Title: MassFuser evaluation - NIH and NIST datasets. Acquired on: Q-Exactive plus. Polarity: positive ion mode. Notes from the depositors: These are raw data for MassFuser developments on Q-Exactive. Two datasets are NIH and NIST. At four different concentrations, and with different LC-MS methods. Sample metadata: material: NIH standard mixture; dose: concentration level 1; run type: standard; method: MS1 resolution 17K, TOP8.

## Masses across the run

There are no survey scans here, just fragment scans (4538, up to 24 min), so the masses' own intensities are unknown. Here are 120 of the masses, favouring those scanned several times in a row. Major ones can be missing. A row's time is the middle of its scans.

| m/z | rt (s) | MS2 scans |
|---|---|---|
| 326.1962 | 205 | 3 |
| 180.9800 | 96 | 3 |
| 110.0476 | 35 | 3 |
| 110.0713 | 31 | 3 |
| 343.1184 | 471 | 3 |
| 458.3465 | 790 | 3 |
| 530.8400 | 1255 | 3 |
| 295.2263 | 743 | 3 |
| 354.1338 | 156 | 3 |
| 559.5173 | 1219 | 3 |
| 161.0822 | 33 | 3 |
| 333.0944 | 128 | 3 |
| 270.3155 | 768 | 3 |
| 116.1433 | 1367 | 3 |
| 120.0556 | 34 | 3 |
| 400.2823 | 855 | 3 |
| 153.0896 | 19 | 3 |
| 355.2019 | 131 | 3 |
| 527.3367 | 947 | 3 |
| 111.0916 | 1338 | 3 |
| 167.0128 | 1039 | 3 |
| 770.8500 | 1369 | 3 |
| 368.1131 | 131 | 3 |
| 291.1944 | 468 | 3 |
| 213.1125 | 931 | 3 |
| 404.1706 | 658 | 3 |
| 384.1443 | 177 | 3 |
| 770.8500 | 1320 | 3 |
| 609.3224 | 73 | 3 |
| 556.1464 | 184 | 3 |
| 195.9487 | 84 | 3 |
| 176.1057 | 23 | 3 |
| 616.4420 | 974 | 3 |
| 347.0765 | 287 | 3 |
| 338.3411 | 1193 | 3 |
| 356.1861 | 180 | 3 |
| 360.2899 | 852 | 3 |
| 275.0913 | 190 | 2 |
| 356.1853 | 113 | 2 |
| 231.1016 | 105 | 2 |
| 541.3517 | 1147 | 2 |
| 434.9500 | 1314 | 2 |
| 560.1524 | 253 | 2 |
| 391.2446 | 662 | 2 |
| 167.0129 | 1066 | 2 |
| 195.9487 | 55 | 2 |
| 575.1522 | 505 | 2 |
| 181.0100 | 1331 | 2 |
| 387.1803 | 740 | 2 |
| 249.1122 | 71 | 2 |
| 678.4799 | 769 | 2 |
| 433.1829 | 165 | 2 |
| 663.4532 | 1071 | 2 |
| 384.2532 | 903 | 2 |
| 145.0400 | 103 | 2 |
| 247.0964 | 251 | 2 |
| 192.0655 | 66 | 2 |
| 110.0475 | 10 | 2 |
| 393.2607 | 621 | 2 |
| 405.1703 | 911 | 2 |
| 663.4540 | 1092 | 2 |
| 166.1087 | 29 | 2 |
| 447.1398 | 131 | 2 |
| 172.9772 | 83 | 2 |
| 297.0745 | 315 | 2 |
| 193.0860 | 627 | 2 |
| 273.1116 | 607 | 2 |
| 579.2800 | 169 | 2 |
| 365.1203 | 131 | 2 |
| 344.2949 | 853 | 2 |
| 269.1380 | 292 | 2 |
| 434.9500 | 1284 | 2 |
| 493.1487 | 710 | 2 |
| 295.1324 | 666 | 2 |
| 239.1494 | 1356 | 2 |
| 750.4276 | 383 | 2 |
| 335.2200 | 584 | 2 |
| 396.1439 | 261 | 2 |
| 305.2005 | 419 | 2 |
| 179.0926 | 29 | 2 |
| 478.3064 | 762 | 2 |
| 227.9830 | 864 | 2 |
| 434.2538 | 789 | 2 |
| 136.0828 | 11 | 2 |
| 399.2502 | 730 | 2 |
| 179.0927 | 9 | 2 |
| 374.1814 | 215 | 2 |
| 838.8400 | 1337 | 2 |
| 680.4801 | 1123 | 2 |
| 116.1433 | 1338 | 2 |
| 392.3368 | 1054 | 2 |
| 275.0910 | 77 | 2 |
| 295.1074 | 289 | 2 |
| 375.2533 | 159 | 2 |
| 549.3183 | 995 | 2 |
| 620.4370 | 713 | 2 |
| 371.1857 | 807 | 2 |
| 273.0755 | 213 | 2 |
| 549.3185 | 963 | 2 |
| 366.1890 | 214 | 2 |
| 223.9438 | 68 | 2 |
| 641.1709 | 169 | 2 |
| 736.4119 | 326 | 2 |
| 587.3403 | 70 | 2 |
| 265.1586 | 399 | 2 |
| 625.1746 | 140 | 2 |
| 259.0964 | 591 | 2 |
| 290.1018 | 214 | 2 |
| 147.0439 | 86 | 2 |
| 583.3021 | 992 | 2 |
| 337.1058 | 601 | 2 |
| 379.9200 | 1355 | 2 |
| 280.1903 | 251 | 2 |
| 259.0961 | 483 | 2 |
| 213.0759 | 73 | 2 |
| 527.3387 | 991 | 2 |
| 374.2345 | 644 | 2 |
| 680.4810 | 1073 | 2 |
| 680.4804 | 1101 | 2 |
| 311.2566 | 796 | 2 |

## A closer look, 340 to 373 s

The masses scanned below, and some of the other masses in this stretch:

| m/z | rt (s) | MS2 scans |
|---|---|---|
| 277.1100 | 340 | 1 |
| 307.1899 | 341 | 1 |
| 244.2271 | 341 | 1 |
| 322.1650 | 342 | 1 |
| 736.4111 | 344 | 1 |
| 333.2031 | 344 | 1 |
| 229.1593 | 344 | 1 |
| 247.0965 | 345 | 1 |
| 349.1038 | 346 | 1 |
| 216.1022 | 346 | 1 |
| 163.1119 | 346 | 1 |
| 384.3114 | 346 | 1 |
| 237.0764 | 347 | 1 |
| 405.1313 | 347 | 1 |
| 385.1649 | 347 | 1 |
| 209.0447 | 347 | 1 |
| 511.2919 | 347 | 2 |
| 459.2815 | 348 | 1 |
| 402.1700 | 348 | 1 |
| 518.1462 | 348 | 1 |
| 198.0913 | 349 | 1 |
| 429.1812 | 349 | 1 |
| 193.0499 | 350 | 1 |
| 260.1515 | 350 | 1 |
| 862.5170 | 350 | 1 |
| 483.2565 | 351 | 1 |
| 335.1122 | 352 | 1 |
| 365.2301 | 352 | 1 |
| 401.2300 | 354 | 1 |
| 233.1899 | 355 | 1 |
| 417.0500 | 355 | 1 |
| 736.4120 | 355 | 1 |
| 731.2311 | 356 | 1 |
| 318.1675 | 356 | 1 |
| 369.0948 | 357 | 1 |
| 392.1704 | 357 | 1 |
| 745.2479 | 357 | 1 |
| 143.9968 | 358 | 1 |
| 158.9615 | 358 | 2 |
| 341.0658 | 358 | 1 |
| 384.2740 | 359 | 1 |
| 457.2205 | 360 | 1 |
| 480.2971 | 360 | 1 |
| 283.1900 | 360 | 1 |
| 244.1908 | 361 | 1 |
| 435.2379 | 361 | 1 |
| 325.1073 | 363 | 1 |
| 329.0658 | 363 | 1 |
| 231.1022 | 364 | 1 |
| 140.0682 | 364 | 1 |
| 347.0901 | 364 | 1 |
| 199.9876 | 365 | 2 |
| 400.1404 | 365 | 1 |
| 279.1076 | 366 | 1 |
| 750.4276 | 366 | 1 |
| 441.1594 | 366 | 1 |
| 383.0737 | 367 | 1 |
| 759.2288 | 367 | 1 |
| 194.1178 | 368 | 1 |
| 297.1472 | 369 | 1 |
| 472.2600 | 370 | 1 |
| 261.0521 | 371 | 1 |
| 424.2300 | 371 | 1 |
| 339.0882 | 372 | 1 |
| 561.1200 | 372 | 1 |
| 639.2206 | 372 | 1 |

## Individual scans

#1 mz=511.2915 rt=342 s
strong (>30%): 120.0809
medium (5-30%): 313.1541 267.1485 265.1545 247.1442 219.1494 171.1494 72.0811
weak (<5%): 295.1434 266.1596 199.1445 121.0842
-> Likely formula C28H38N4O5 ([M+H]+, ion C28H39N4O5+). Class: Polypeptides.
Chance of each structure for C28H38N4O5 [M+H]+: CC(C)C(N)C(=O)NC(Cc1ccccc1)C(=O)NC(Cc1ccccc1)C(=O)NC(C(=O)O)C(C)C (in silico), p=0.20; Bilaid A, CC(C)C(NC(=O)C(N)Cc1ccccc1)C(=O)NC(C(=O)NC(Cc1ccccc1)C(=O)O)C(C)C, p=0.05; not listed, p=0.75
Peak formulas, by exact mass: 72.0811 C4H10N+; 120.0809 C8H10N+; 171.1494 C9H19N2O+; 199.1445 C10H19N2O2+; 219.1494 C13H19N2O+; 247.1442 C14H19N2O2+; 265.1545 C14H21N2O3+; 267.1485 C17H19N2O+; 313.1541 C18H21N2O3+

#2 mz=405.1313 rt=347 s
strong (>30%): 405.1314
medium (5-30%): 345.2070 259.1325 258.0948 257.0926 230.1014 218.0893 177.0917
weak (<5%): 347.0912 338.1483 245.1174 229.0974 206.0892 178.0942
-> No formula scored well. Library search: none.

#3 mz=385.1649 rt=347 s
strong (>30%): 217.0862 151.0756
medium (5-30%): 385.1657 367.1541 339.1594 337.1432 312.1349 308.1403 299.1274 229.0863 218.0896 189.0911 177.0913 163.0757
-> Composition C22H25O6+; not identified further.
Peak formulas, by exact mass: 151.0756 C9H11O2+; 163.0757 C10H11O2+; 177.0913 C11H13O2+; 189.0911 C12H13O2+; 217.0862 C13H13O3+; 229.0863 C14H13O3+; 299.1274 C18H19O4+ loss of C4H6O2; 308.1403 C20H20O3+•; 337.1432 C21H21O4+ loss of CH4O2; 339.1594 C21H23O4+ loss of CH2O2; 367.1541 C22H23O5+ loss of H2O; 385.1657 C22H25O6+ (precursor)

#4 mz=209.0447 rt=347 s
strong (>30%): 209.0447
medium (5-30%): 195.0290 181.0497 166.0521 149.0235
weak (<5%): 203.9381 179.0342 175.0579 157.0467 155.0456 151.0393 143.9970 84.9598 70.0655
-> Losses from the precursor: CO to 181.0497, CH2O to 179.0342, H2S to 175.0579, C2H4O2 to 149.0235. Fragments with one fitting formula: 155.0456 C6H7N2O3+. No formula scored well. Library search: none.

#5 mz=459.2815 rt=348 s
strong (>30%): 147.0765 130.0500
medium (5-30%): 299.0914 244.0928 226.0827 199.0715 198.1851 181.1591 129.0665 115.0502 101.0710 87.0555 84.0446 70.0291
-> Likely formula C21H38N4O7 ([M+H]+, ion C21H39N4O7+). Class: Carboxylic acids and derivatives.
Chance of each structure for C21H38N4O7 [M+H]+: CCCCCCCCCC(O)CC(=O)NC(CC(N)=O)C(=O)NC(CCC(N)=O)C(=O)O (in silico), p=0.14; CCCCCCCCCC(O)CC(=O)NC(CCC(N)=O)C(=O)NC(CC(N)=O)C(=O)O (in silico), p=0.04; not listed, p=0.82
Peak formulas, by exact mass: 70.0291 C3H4NO+; 84.0446 C4H6NO+; 87.0555 C3H7N2O+; 101.0710 C4H9N2O+; 115.0502 C4H7N2O2+; 129.0665 C5H9N2O2+; 130.0500 C5H8NO3+; 147.0765 C5H11N2O3+; 181.1591 C12H21O+; 198.1851 C12H24NO+; 199.0715 C8H11N2O4+; 226.0827 C9H12N3O4+; 244.0928 C9H14N3O5+

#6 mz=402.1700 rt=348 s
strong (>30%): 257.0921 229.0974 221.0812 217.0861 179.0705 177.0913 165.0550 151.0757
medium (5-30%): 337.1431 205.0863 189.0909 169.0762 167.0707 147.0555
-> Fragments with one fitting formula: 167.0707 C9H11O3+. No formula scored well. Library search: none.

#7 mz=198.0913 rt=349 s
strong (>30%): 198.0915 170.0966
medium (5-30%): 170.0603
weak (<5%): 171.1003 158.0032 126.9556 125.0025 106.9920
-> Composition C13H12NO+; not identified further.
Peak formulas, by exact mass: 170.0603 C11H8NO+ loss of C2H4; 170.0966 C12H12N+ loss of CO; 198.0915 C13H12NO+ (precursor)

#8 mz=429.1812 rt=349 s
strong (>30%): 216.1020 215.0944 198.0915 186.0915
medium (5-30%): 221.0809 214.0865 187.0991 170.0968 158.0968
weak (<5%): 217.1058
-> Possibly a dimer of the ion at 215.0944. Formula candidates: C26H25N2O4+ 0.64. If right, neutral C26H24N2O4, [M+H]+. If C26H25N2O4+: peaks explained: 221.0809 C12H13O4+, 216.1020 C13H14NO2+, 214.0865 C13H12NO2+, 198.0915 C13H12NO+, 186.0915 C12H12NO+, 170.0968 C12H12N+, 158.0968 C11H12N+. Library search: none.

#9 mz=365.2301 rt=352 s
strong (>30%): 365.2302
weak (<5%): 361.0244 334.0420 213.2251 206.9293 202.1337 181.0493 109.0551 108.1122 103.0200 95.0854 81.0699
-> Fragments with one fitting formula: 95.0854 C7H11+, 81.0699 C6H9+. No formula scored well. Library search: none.

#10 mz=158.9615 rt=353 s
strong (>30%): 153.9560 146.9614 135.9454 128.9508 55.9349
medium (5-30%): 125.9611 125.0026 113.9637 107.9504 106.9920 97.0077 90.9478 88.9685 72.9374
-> Reads as salt cluster ion.

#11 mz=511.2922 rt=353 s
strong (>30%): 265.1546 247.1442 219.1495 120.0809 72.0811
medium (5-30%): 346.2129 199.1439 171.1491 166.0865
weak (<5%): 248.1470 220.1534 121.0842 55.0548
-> Likely Bilaid A, CC(C)C(NC(=O)C(N)Cc1ccccc1)C(=O)NC(C(=O)NC(Cc1ccccc1)C(=O)O)C(C)C or a close isomer (C28H38N4O5, [M+H]+).
Peak formulas, by exact mass: 55.0548 C4H7+; 72.0811 C4H10N+; 120.0809 C8H10N+; 166.0865 C9H12NO2+; 171.1491 C9H19N2O+; 199.1439 C10H19N2O2+; 219.1495 C13H19N2O+; 247.1442 C14H19N2O2+; 265.1546 C14H21N2O3+; 346.2129 C19H28N3O3+

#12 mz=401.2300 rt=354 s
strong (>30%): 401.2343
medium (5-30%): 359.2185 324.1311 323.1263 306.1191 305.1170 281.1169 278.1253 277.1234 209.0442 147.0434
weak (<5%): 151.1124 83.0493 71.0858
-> Losses from the precursor: C2H2O to 359.2185. Fragments with one fitting formula: 151.1124 C10H15O+, 83.0493 C5H7O+, 71.0858 C5H11+. No formula scored well. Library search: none.

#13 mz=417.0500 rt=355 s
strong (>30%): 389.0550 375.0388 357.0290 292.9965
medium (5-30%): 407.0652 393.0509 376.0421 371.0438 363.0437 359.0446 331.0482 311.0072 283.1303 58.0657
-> Losses from the precursor: CO to 389.0550, C2H2O to 375.0388, CH2O2 to 371.0438, C2H4O2 to 357.0290. Fragments with one fitting formula: 58.0657 C3H8N+. Formula candidates: C11H14N4NaO12+ 0.38; C17H13N4O7S+ 0.18. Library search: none.

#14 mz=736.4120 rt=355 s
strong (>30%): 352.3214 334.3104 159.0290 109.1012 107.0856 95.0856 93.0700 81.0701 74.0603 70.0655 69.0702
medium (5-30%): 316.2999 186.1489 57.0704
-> Tentative composition C35H62NO15+.
Peak formulas, by exact mass: 57.0704 C4H9+; 69.0702 C5H9+; 70.0655 C4H8N+; 74.0603 C3H8NO+; 81.0701 C6H9+; 93.0700 C7H9+; 95.0856 C7H11+; 107.0856 C8H11+; 109.1012 C8H13+; 159.0290 C6H7O5+; 186.1489 C10H20NO2+; 316.2999 C22H38N+; 334.3104 C22H40NO+; 352.3214 C22H42NO2+

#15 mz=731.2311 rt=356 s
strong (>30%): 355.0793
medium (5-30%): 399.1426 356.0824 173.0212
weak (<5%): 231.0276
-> Formula candidates: C32H44O17P+ 0.31; C34H44KO15+ 0.08. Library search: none.

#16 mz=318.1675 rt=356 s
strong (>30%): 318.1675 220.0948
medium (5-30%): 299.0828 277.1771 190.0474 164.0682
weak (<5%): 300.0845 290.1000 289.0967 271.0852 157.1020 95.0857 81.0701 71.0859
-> Likely formula C16H25NO4 ([M+Na]+, ion C16H25NNaO4+).
Peak formulas, by exact mass: 71.0859 C5H11+; 81.0701 C6H9+; 95.0857 C7H11+; 157.1020 C12H13+; 164.0682 C7H11NNaO2+; 190.0474 C8H9NNaO3+; 220.0948 C10H15NNaO3+ loss of C6H10O; 318.1675 C16H25NNaO4+ (precursor)

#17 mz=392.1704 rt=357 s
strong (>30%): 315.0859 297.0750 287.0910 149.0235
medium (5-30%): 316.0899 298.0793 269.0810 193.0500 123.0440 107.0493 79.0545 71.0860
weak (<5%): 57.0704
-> Likely formula C20H22O7 ([M+NH4]+, ion C20H26NO7+).
Peak formulas, by exact mass: 57.0704 C4H9+; 71.0860 C5H11+; 79.0545 C6H7+; 107.0493 C7H7O+; 123.0440 C7H7O2+; 149.0235 C8H5O3+; 193.0500 C10H9O4+; 287.0910 C16H15O5+; 297.0750 C17H13O5+; 315.0859 C17H15O6+

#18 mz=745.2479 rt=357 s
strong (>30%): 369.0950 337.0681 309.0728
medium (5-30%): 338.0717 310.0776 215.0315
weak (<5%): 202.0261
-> Formula candidates: C38H42NaO14+ 0.09. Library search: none.

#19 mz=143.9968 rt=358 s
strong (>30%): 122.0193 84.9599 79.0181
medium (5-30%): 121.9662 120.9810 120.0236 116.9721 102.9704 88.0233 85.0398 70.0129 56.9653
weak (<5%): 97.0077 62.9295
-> Fragments with one fitting formula: 79.0181 C5H3O+. No formula scored well. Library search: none.

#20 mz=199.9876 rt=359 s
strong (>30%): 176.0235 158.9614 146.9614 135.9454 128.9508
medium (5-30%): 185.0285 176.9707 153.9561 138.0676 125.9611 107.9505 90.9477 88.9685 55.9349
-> Reads as inorganic or metal-containing ion.

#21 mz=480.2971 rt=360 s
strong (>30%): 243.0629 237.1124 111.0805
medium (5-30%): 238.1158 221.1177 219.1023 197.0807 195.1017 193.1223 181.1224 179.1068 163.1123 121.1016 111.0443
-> Tentative composition C26H42NO7+. This scan alone may not settle the call.
Peak formulas, by exact mass: 111.0443 C6H7O2+; 111.0805 C7H11O+; 121.1016 C9H13+; 163.1123 C11H15O+; 179.1068 C11H15O2+; 181.1224 C11H17O2+; 193.1223 C12H17O2+; 195.1017 C11H15O3+; 197.0807 C10H13O4+; 219.1023 C13H15O3+; 221.1177 C13H17O3+; 237.1124 C13H17O4+

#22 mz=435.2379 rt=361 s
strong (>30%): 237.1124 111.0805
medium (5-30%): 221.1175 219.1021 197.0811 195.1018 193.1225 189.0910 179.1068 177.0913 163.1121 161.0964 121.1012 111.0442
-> Tentative composition C24H35O7+.
Chance of each structure for C24H34O7 [M+H]+: Penicyrone B, COc1c(C)c(C(C)(O)C=C(C)C(O)C(C)=CC2(C)OC(C)C3(C)OC23)oc(=O)c1C, p=0.17; Verrucosidinol, COc1c(C)c(C(C)(O)C(O)C(C)=CC(C)=CC2(C)OC(C)C3(C)OC23)oc(=O)c1C, p=0.07; COc1c(C)c(C(C)=CC(C)(O)C(O)C(C)=CC2(C)OC(C)C3(C)OC23)oc(=O)c1C (in silico), p=0.07; Methyl norpenicyrone, COc1cc(=O)oc(C(C)(O)C=C(C)C(OC)C(C)=CC2(C)OC(C)C3(C)OC23)c1C, p=0.04; not listed, p=0.65
Peak formulas, by exact mass: 111.0442 C6H7O2+; 111.0805 C7H11O+; 121.1012 C9H13+; 161.0964 C11H13O+; 163.1121 C11H15O+; 177.0913 C11H13O2+; 179.1068 C11H15O2+; 189.0910 C12H13O2+; 193.1225 C12H17O2+; 195.1018 C11H15O3+; 197.0811 C10H13O4+; 219.1021 C13H15O3+; 221.1175 C13H17O3+; 237.1124 C13H17O4+

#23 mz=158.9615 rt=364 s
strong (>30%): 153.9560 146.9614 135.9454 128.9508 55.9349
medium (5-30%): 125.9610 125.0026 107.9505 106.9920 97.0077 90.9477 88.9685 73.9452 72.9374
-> Reads as salt cluster ion.

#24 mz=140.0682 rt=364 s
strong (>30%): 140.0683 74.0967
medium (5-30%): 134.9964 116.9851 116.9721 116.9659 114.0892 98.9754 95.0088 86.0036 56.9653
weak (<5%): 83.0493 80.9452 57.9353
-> No formula scored well. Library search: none.

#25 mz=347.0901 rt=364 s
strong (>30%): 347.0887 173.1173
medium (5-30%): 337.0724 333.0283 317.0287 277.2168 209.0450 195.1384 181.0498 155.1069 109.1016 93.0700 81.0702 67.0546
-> Composition C19H16NaO5+; not identified further. Another ion of the same compound would help confirm this.

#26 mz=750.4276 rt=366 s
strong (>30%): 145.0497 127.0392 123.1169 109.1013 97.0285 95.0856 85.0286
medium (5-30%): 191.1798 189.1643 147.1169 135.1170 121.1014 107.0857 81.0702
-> Tentative composition C36H64NO15+.
Peak formulas, by exact mass: 81.0702 C6H9+; 85.0286 C4H5O2+; 95.0856 C7H11+; 97.0285 C5H5O2+; 107.0857 C8H11+; 109.1013 C8H13+; 121.1014 C9H13+; 123.1169 C9H15+; 127.0392 C6H7O3+; 135.1170 C10H15+; 145.0497 C6H9O4+; 147.1169 C11H15+; 189.1643 C14H21+; 191.1798 C14H23+

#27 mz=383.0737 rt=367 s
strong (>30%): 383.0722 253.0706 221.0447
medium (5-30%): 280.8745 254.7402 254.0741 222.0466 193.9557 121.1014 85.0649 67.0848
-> Tentative composition C18H16NaO8+.
Peak formulas, by exact mass: 85.0649 C5H9O+; 221.0447 C11H9O5+; 253.0706 C12H13O6+; 383.0722 C18H16NaO8+ (precursor)

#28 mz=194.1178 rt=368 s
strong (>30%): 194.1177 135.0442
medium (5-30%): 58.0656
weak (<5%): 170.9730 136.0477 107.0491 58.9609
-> [M]+ of C11H16NO2; best candidate, uncertain: (4-carboxyphenyl)methyl-trimethylazanium, C[N+](C)(C)Cc1ccc(C(=O)O)cc1.
Chance of each structure for C11H16NO2 [M]+: (4-carboxyphenyl)methyl-trimethylazanium, C[N+](C)(C)Cc1ccc(C(=O)O)cc1, p=0.56; (3-carboxyphenyl)methyl-trimethylazanium, C[N+](C)(C)Cc1cccc(C(=O)O)c1, p=0.06; not listed, p=0.38
Peak formulas, by exact mass: 58.0656 C3H8N+; 107.0491 C7H7O+ loss of C4H9NO; 135.0442 C8H7O2+ loss of C3H9N; 194.1177 C11H16NO2+ (precursor)

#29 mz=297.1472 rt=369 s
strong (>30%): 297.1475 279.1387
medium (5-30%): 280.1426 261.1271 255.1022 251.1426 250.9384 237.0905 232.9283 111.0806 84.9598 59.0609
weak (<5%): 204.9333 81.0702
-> Likely formula C19H20O3 ([M+H]+, ion C19H21O3+).
Chance of each structure for C19H20O3 [M+H]+: Cryptotanshinone, CC1COC2=C1C(=O)C(=O)c1c2ccc2c1CCCC2(C)C, p=0.26; CC1OCC2=C1C(=O)C(=O)c1c2ccc2c1CCCC2(C)C, p=0.07; CC(C)C1=C(O)C(=O)c2c(ccc3c2C=CCC3(C)C)C1=O (in silico), p=0.03; CC(C)C1=Cc2ccc3c(c2C(=O)C1=O)C1CCC3(C)CO1 (in silico), p=0.03; not listed, p=0.61
Peak formulas, by exact mass: 81.0702 C6H9+; 111.0806 C7H11O+; 237.0905 C16H13O2+ loss of C3H8O; 251.1426 C18H19O+ loss of CH2O2; 255.1022 C16H15O3+ loss of C3H6; 261.1271 C19H17O+ loss of 2 H2O; 279.1387 C19H19O2+ loss of H2O; 297.1475 C19H21O3+ (precursor)

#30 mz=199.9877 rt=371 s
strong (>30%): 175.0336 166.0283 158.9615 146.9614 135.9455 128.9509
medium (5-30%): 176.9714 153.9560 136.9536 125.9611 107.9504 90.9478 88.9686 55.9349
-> Reads as inorganic or metal-containing ion.

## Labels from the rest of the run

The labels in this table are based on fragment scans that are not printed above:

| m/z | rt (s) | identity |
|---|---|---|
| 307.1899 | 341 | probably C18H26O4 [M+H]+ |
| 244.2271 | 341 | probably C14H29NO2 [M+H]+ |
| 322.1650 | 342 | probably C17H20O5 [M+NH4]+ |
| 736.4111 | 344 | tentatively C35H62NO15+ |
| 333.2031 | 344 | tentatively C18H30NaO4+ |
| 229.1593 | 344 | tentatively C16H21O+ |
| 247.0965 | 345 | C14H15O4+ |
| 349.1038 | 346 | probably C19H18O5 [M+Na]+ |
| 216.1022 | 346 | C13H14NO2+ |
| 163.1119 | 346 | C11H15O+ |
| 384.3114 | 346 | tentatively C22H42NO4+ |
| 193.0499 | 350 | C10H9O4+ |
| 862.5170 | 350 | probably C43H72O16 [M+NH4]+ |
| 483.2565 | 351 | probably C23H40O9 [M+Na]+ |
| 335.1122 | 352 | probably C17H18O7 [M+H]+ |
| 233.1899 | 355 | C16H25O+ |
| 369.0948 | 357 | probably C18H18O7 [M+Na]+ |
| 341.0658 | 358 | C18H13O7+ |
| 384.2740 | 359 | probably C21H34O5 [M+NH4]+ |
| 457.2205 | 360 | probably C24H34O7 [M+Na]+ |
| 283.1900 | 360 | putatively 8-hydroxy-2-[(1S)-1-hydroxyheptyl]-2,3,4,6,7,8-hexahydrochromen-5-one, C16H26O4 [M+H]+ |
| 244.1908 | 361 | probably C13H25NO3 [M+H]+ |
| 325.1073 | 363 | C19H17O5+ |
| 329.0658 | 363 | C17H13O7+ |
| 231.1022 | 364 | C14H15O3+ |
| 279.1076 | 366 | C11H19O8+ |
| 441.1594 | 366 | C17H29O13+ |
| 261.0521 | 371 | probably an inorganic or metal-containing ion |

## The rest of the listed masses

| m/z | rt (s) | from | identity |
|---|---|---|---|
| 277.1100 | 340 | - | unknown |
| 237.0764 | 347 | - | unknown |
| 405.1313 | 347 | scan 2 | unknown |
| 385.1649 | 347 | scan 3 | C22H25O6+ |
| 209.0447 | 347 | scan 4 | unknown |
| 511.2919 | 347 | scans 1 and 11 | likely Bilaid A or an isomer, C28H38N4O5 [M+H]+ |
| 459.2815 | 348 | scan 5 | probably C21H38N4O7 [M+H]+ |
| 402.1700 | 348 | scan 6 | unknown |
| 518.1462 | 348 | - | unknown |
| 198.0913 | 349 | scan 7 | C13H12NO+ |
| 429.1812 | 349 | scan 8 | unknown |
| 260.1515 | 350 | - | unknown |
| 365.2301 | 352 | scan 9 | unknown |
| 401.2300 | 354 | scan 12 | unknown |
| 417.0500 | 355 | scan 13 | unknown |
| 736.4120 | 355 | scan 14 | tentatively C35H62NO15+ |
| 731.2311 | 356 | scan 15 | unknown |
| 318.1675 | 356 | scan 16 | probably C16H25NO4 [M+Na]+ |
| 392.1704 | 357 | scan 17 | probably C20H22O7 [M+NH4]+ |
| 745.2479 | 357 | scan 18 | unknown |
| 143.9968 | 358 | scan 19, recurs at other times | unknown (perhaps background, or a peak's tail) |
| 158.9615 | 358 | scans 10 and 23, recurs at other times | probably a salt cluster ion (perhaps background, or a peak's tail) |
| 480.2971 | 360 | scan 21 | tentatively C26H42NO7+ |
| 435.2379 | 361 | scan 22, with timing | probably [M+H]+ of the molecule that gives 457.2205 (C24H34O7) |
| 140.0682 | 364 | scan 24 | unknown |
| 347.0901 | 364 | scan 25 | probably C19H16NaO5+ |
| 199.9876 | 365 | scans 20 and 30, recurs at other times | probably an inorganic or metal-containing ion (perhaps background, or a peak's tail) |
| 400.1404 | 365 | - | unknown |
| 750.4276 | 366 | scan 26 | tentatively C36H64NO15+ |
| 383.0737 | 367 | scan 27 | tentatively C18H16NaO8+ |
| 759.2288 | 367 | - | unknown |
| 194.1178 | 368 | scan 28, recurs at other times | tentatively (4-carboxyphenyl)methyl-trimethylazanium, C11H16NO2 [M]+, usually a lab contaminant (perhaps background, or a peak's tail) |
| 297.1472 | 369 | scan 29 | probably C19H20O3 [M+H]+ |
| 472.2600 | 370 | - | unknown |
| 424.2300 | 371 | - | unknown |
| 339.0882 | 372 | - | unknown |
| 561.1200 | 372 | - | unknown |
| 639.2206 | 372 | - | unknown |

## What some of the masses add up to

- At 360 s, 2 masses probably come from one molecule, C24H34O7: 457.2205 [M+Na]+ and 435.2379 [M+H]+.